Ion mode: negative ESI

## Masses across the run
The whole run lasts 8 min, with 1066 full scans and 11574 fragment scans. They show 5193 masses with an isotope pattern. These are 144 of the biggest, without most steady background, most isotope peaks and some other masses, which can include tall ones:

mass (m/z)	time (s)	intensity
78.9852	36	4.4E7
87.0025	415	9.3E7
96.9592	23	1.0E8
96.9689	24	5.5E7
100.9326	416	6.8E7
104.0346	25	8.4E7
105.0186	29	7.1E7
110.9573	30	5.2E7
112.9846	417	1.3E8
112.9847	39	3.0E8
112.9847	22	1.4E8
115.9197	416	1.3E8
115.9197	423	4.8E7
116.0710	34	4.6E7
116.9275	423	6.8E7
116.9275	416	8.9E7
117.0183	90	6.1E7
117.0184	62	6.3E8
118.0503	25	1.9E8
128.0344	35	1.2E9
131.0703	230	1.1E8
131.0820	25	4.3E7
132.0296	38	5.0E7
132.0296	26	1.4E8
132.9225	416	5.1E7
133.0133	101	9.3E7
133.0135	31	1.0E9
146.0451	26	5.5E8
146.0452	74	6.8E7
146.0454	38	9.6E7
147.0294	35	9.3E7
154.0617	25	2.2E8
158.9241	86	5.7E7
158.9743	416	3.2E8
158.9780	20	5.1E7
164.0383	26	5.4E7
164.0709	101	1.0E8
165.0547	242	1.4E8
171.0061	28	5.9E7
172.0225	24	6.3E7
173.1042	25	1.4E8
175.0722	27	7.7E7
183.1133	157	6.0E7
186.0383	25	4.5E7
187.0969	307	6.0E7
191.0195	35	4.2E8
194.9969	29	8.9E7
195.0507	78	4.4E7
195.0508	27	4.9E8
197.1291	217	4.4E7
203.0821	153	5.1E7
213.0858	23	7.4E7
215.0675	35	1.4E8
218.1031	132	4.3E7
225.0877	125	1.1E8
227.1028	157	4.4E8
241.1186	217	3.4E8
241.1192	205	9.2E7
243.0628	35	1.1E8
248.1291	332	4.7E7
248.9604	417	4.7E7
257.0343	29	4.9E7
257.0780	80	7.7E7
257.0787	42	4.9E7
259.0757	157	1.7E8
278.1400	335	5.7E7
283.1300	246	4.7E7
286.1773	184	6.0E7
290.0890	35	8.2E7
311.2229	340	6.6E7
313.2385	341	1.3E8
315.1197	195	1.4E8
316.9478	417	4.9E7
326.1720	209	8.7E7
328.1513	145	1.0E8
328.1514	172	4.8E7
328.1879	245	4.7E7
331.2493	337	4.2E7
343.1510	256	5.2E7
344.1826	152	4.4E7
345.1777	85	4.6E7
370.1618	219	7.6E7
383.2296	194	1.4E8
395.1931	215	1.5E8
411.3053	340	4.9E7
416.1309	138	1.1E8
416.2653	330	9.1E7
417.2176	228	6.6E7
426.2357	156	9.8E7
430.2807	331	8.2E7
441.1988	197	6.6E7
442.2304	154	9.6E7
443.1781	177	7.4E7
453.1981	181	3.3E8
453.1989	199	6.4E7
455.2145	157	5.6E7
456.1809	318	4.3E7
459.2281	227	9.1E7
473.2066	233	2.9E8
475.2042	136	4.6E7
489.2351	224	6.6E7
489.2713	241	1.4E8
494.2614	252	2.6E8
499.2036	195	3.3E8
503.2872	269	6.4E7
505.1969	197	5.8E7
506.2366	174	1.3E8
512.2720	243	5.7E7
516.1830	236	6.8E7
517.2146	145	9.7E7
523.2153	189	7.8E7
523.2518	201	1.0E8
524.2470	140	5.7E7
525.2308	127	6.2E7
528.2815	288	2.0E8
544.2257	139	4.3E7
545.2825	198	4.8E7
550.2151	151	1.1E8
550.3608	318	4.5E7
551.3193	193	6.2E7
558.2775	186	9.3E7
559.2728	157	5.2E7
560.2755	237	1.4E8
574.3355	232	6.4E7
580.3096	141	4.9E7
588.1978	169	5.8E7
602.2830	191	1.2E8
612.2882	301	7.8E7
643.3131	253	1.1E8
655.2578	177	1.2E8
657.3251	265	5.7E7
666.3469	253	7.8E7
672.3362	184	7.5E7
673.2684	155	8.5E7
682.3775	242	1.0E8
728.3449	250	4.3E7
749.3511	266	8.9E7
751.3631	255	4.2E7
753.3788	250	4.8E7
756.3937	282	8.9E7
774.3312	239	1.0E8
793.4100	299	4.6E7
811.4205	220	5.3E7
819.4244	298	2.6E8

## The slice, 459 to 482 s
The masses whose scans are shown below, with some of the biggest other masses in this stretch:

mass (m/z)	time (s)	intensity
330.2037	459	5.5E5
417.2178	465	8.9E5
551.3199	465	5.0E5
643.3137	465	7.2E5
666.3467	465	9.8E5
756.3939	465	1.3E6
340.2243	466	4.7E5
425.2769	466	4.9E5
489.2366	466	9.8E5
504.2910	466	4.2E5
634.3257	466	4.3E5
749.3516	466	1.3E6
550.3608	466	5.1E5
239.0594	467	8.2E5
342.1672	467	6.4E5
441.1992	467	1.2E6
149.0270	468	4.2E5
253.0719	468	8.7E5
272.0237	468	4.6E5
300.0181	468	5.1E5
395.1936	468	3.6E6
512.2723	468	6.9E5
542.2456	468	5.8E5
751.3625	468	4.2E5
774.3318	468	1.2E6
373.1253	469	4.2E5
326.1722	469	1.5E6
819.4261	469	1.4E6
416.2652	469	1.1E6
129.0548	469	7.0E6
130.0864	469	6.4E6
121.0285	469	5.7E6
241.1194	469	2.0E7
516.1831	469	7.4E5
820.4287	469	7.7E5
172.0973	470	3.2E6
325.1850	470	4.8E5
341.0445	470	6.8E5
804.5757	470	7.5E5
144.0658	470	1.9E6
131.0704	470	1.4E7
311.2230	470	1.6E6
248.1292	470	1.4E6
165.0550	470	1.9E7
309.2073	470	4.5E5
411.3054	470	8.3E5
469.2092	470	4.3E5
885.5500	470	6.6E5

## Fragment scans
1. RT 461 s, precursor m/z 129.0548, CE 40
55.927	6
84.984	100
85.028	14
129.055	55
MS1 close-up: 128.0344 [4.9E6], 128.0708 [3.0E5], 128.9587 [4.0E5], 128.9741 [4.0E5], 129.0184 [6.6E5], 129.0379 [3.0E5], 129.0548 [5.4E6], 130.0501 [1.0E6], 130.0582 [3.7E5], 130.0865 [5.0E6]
Tentative composition C6H9O3-.

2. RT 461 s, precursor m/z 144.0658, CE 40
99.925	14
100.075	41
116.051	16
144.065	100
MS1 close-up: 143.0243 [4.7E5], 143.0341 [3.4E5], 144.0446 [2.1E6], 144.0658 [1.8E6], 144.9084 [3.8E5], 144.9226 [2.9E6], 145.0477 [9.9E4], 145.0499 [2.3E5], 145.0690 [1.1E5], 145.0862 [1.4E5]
Ion C6H10NO3-, likely [M-H]- of C6H11NO3; structure open. (p = 0.83) The spectrum may be mixed.
Chance of each structure for C6H11NO3 [M-H]-: 4-acetamidobutanoate, CC(=O)NCCCC(=O)O, p=25%; none of these, p=75%
Fragment ions: 144.065 C6H10NO3- (precursor); 100.075 C5H10NO- (loss of CO2)

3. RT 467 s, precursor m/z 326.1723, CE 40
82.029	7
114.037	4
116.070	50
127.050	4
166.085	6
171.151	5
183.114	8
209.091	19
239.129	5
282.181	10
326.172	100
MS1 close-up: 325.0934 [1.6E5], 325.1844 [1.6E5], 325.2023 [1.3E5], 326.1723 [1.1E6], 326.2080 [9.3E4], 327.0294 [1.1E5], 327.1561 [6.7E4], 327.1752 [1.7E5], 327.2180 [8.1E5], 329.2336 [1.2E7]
Ion formula C15H24N3O5-; adduct and structure open. (p = 1.00).
Fragment ions: 326.172 C15H24N3O5- (precursor); 282.181 C14H24N3O3- (loss of CO2); 209.091 C10H13N2O3-; 166.085 C9H12NO2-; 127.050 C5H7N2O2-; 116.070 C5H10NO2-; 82.029 C4H4NO-

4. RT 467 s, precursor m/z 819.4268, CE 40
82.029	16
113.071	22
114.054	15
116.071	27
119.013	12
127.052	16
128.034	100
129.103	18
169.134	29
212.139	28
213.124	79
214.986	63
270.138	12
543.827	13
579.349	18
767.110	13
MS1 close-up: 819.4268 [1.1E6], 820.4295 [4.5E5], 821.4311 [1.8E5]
Ion C38H59N8O12-, likely [M-H]- of C38H60N8O12; structure open. (p = 0.71). Class: Polypeptides.
Fragment ions: 213.124 C10H17N2O3-; 212.139 C10H18N3O2-; 169.134 C9H17N2O-; 129.103 C6H13N2O-; 128.034 C5H6NO3-; 116.071 C5H10NO2-; 113.071 C5H9N2O-; 82.029 C4H4NO-

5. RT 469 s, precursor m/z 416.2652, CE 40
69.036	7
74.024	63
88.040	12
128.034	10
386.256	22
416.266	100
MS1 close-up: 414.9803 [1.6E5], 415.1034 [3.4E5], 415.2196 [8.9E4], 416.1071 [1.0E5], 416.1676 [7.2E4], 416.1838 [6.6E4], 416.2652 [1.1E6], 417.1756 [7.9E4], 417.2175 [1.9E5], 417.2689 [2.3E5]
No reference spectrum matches. No confident formula. Fragments with one fitting formula: 128.034 C5H6NO3-, 88.040 C3H6NO2-, 74.024 C2H4NO2-.

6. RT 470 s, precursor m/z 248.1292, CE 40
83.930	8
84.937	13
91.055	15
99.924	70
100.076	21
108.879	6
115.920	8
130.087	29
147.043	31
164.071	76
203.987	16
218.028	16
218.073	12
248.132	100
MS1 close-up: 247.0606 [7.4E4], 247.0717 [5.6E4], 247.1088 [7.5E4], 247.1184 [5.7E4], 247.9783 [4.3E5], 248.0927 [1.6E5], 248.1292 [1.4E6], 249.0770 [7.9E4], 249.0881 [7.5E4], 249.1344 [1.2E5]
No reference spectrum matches. No confident formula. Fragments with one fitting formula: 130.087 C6H12NO2-, 91.055 C7H7-.

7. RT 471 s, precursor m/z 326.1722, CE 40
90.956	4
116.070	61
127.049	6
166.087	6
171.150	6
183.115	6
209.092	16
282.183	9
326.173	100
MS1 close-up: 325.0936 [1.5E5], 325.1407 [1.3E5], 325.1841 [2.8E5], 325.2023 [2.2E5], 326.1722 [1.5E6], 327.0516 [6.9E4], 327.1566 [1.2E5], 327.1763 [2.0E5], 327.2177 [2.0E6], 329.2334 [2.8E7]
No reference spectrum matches. Candidate ion formulas, none certain: C15H24N3O5-, score 0.66; C13H29NO6P-, score 0.31. Top candidate: [M-H]- of C15H25N3O5. Assuming C15H24N3O5-: fragment formulas: 209.092 C10H13N2O3-, 183.115 C14H15-, 171.150 C9H19N2O-, 166.087 C9H12NO2-, 127.049 C5H7N2O2-, 116.070 C5H10NO2-.

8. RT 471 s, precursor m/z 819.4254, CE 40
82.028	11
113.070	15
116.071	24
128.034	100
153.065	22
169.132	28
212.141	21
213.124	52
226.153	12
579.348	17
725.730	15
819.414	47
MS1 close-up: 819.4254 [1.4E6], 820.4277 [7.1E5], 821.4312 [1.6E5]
Ion C38H59N8O12-, likely [M-H]- of C38H60N8O12; structure open. (p = 0.73). Class: Polypeptides.
Fragment ions: 819.414 C38H59N8O12- (precursor); 213.124 C10H17N2O3-; 212.141 C15H18N-; 153.065 C7H9N2O2-; 128.034 C5H6NO3-; 116.071 C5H10NO2-; 113.070 C5H9N2O-

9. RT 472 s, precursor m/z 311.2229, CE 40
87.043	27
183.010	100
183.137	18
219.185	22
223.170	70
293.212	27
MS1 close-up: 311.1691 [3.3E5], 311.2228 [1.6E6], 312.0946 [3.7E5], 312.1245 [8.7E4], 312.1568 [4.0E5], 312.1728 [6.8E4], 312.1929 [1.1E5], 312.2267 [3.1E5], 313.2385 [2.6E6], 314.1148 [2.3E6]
Ion formula C18H31O4-; adduct and structure open.

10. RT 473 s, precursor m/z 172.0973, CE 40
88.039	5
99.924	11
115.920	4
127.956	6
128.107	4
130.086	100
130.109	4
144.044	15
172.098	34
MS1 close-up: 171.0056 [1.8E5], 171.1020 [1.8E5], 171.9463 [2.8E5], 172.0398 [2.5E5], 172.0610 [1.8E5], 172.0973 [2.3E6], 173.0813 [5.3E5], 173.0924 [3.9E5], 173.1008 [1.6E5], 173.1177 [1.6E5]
Ion C8H14NO3-, likely [M-H]- of C8H15NO3; structure open. (p = 1.00). Class: Carboxylic acids and derivatives.
Chance of each structure for C8H15NO3 [M-H]-: N-acetyl-l-leucine, CC(=O)NC(CC(C)C)C(=O)O, p=38%; N-Acetyl-allo-isoleucine, CCC(C)C(NC(C)=O)C(=O)O, p=6%; N-acetyl-d-norleucine, CCCCC(NC(C)=O)C(=O)O, p=4%; none of these, p=52%
Fragment ions: 172.098 C8H14NO3- (precursor); 130.086 C6H12NO2- (loss of C2H2O); 128.107 C7H14NO- (loss of CO2); 88.039 C3H6NO2- (loss of C5H8O)

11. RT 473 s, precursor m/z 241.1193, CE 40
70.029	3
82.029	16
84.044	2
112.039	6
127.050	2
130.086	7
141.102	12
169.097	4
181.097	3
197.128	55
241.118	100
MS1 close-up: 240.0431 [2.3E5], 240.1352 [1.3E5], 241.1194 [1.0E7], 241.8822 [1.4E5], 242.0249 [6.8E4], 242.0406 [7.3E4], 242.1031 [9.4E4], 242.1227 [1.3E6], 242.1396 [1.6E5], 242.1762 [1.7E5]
Ion C11H17N2O4-, likely [M-H]- of C11H18N2O4; structure open. (p = 0.98). Class: Carboxylic acids and derivatives.
Chance of each structure for C11H18N2O4 [M-H]-: Pyroglutamylleucine, CC(C)CC(NC(=O)C1CCC(=O)N1)C(=O)O, p=41%; PyroglutamylIsoleucine, CCC(C)C(NC(=O)C1CCC(=O)N1)C(=O)O, p=28%; 2-[(5-oxopyrrolidine-2-carbonyl)amino]hexanoic acid, CCCCC(NC(=O)C1CCC(=O)N1)C(=O)O, p=5%; none of these, p=26%
Fragment ions: 241.118 C11H17N2O4- (precursor); 197.128 C10H17N2O2- (loss of CO2); 181.097 C9H13N2O2- (loss of C2H4O2); 169.097 C8H13N2O2- (loss of C3H4O2); 141.102 C7H13N2O-; 130.086 C6H12NO2-; 127.050 C5H7N2O2-; 112.039 C5H6NO2-; 82.029 C4H4NO-; 70.029 C3H4NO-

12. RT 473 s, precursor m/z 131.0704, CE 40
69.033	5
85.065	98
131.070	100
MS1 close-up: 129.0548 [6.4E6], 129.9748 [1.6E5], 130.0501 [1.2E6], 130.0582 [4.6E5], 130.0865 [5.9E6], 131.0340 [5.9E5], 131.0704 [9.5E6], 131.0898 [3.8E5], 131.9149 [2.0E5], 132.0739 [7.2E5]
Ion formula C6H11O3-; adduct and structure open. (p = 1.00). Class: Fatty Acyls.
Fragment ions: 131.070 C6H11O3- (precursor); 85.065 C5H9O- (loss of CH2O2); 69.033 C4H5O- (loss of C2H6O2)

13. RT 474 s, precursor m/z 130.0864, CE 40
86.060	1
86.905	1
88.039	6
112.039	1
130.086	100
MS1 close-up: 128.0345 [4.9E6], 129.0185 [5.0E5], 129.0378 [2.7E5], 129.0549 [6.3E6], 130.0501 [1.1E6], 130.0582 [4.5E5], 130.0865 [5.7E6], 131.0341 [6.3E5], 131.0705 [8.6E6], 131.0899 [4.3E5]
Ion formula C6H12NO2-; adduct and structure open. (p = 1.00). Class: Carboxylic acids and derivatives.
Fragment ions: 130.086 C6H12NO2- (precursor); 88.039 C3H6NO2- (loss of C3H6); 86.060 C4H8NO- (loss of C2H4O)

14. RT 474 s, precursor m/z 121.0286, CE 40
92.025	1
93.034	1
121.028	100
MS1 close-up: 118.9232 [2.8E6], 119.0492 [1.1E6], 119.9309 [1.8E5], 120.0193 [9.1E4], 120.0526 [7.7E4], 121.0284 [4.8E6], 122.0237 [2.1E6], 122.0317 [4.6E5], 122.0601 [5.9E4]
Ion C7H5O2-, likely [M-H]- of C7H6O2; structure open. (p = 1.00). Class: Organooxygen compounds.
Fragment ions: 121.028 C7H5O2- (precursor); 93.034 C6H5O- (loss of CO)

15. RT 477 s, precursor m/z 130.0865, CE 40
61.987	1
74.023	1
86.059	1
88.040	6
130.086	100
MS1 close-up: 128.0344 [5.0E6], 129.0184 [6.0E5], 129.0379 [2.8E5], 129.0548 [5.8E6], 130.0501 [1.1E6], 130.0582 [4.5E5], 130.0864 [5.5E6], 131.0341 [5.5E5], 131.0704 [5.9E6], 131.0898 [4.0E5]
Tentative composition C6H12NO2-. (p = 0.83).
Fragment ions: 130.086 C6H12NO2- (precursor); 88.040 C3H6NO2- (loss of C3H6); 86.059 C4H8NO- (loss of C2H4O)

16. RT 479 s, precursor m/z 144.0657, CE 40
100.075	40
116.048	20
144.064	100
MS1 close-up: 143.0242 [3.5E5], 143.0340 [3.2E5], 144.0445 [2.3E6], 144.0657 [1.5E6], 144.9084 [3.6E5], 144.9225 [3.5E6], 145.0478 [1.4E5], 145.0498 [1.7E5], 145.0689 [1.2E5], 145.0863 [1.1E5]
Tentative composition C6H10NO3-. (p = 0.60) The spectrum may be mixed.
Fragment ions: 144.064 C6H10NO3- (precursor); 100.075 C5H10NO- (loss of CO2)

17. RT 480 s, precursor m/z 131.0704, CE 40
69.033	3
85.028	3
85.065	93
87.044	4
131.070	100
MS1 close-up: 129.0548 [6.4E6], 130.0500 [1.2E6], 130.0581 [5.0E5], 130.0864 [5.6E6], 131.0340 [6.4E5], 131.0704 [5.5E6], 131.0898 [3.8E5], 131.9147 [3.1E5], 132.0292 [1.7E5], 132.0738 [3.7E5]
Ion formula C6H11O3-; adduct and structure open. (p = 1.00). Class: Fatty Acyls.
Fragment ions: 131.070 C6H11O3- (precursor); 87.044 C4H7O2- (loss of C2H4O); 85.065 C5H9O- (loss of CH2O2)

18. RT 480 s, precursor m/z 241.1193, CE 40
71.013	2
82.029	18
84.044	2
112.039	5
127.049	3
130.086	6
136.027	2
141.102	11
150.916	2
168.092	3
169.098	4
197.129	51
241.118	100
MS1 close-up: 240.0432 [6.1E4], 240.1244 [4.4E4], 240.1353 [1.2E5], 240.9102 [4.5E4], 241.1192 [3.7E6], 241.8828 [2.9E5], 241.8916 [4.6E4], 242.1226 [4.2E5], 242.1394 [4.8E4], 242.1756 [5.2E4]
Ion C11H17N2O4-, likely [M-H]- of C11H18N2O4; structure open. (p = 0.99). Class: Carboxylic acids and derivatives.
Chance of each structure for C11H18N2O4 [M-H]-: Pyroglutamylleucine, CC(C)CC(NC(=O)C1CCC(=O)N1)C(=O)O, p=41%; PyroglutamylIsoleucine, CCC(C)C(NC(=O)C1CCC(=O)N1)C(=O)O, p=28%; 2-[(5-oxopyrrolidine-2-carbonyl)amino]hexanoic acid, CCCCC(NC(=O)C1CCC(=O)N1)C(=O)O, p=5%; none of these, p=26%
Fragment ions: 241.118 C11H17N2O4- (precursor); 197.129 C10H17N2O2- (loss of CO2); 169.098 C8H13N2O2- (loss of C3H4O2); 141.102 C7H13N2O-; 130.086 C6H12NO2-; 127.049 C5H7N2O2-; 112.039 C5H6NO2-; 82.029 C4H4NO-

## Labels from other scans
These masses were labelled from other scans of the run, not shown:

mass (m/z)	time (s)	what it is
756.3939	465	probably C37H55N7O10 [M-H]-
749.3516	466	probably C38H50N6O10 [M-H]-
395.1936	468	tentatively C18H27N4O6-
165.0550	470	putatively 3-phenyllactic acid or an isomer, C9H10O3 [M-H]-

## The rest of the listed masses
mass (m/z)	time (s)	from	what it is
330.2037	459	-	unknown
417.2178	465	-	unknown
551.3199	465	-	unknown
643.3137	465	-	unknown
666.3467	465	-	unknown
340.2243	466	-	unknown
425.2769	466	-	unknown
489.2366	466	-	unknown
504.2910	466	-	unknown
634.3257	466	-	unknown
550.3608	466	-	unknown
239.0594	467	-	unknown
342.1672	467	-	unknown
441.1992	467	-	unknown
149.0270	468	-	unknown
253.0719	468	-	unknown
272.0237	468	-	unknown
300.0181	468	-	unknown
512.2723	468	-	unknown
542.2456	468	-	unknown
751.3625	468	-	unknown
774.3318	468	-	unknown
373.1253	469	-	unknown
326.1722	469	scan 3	C15H24N3O5-
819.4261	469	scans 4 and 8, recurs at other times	probably C38H60N8O12 [M-H]- (perhaps background, or a peak's tail)
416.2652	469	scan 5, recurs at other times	unknown (perhaps background, or a peak's tail)
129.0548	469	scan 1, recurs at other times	tentatively C6H9O3- (perhaps background, or a peak's tail)
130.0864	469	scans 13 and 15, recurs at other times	C6H12NO2- (perhaps background, or a peak's tail)
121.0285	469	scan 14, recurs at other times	probably C7H6O2 [M-H]- (perhaps background, or a peak's tail)
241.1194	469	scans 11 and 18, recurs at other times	probably C11H18N2O4 [M-H]- (perhaps background, or a peak's tail)
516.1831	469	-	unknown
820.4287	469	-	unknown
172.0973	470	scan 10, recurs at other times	probably C8H15NO3 [M-H]- (perhaps background, or a peak's tail)
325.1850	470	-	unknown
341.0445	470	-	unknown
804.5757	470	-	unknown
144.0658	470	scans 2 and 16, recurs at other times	probably C6H11NO3 [M-H]- (the spectrum may be mixed) (perhaps background, or a peak's tail)
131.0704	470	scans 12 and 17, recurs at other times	C6H11O3- (perhaps background, or a peak's tail)
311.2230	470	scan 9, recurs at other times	probably C18H31O4- (perhaps background, or a peak's tail)
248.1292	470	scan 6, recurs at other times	unknown (perhaps background, or a peak's tail)
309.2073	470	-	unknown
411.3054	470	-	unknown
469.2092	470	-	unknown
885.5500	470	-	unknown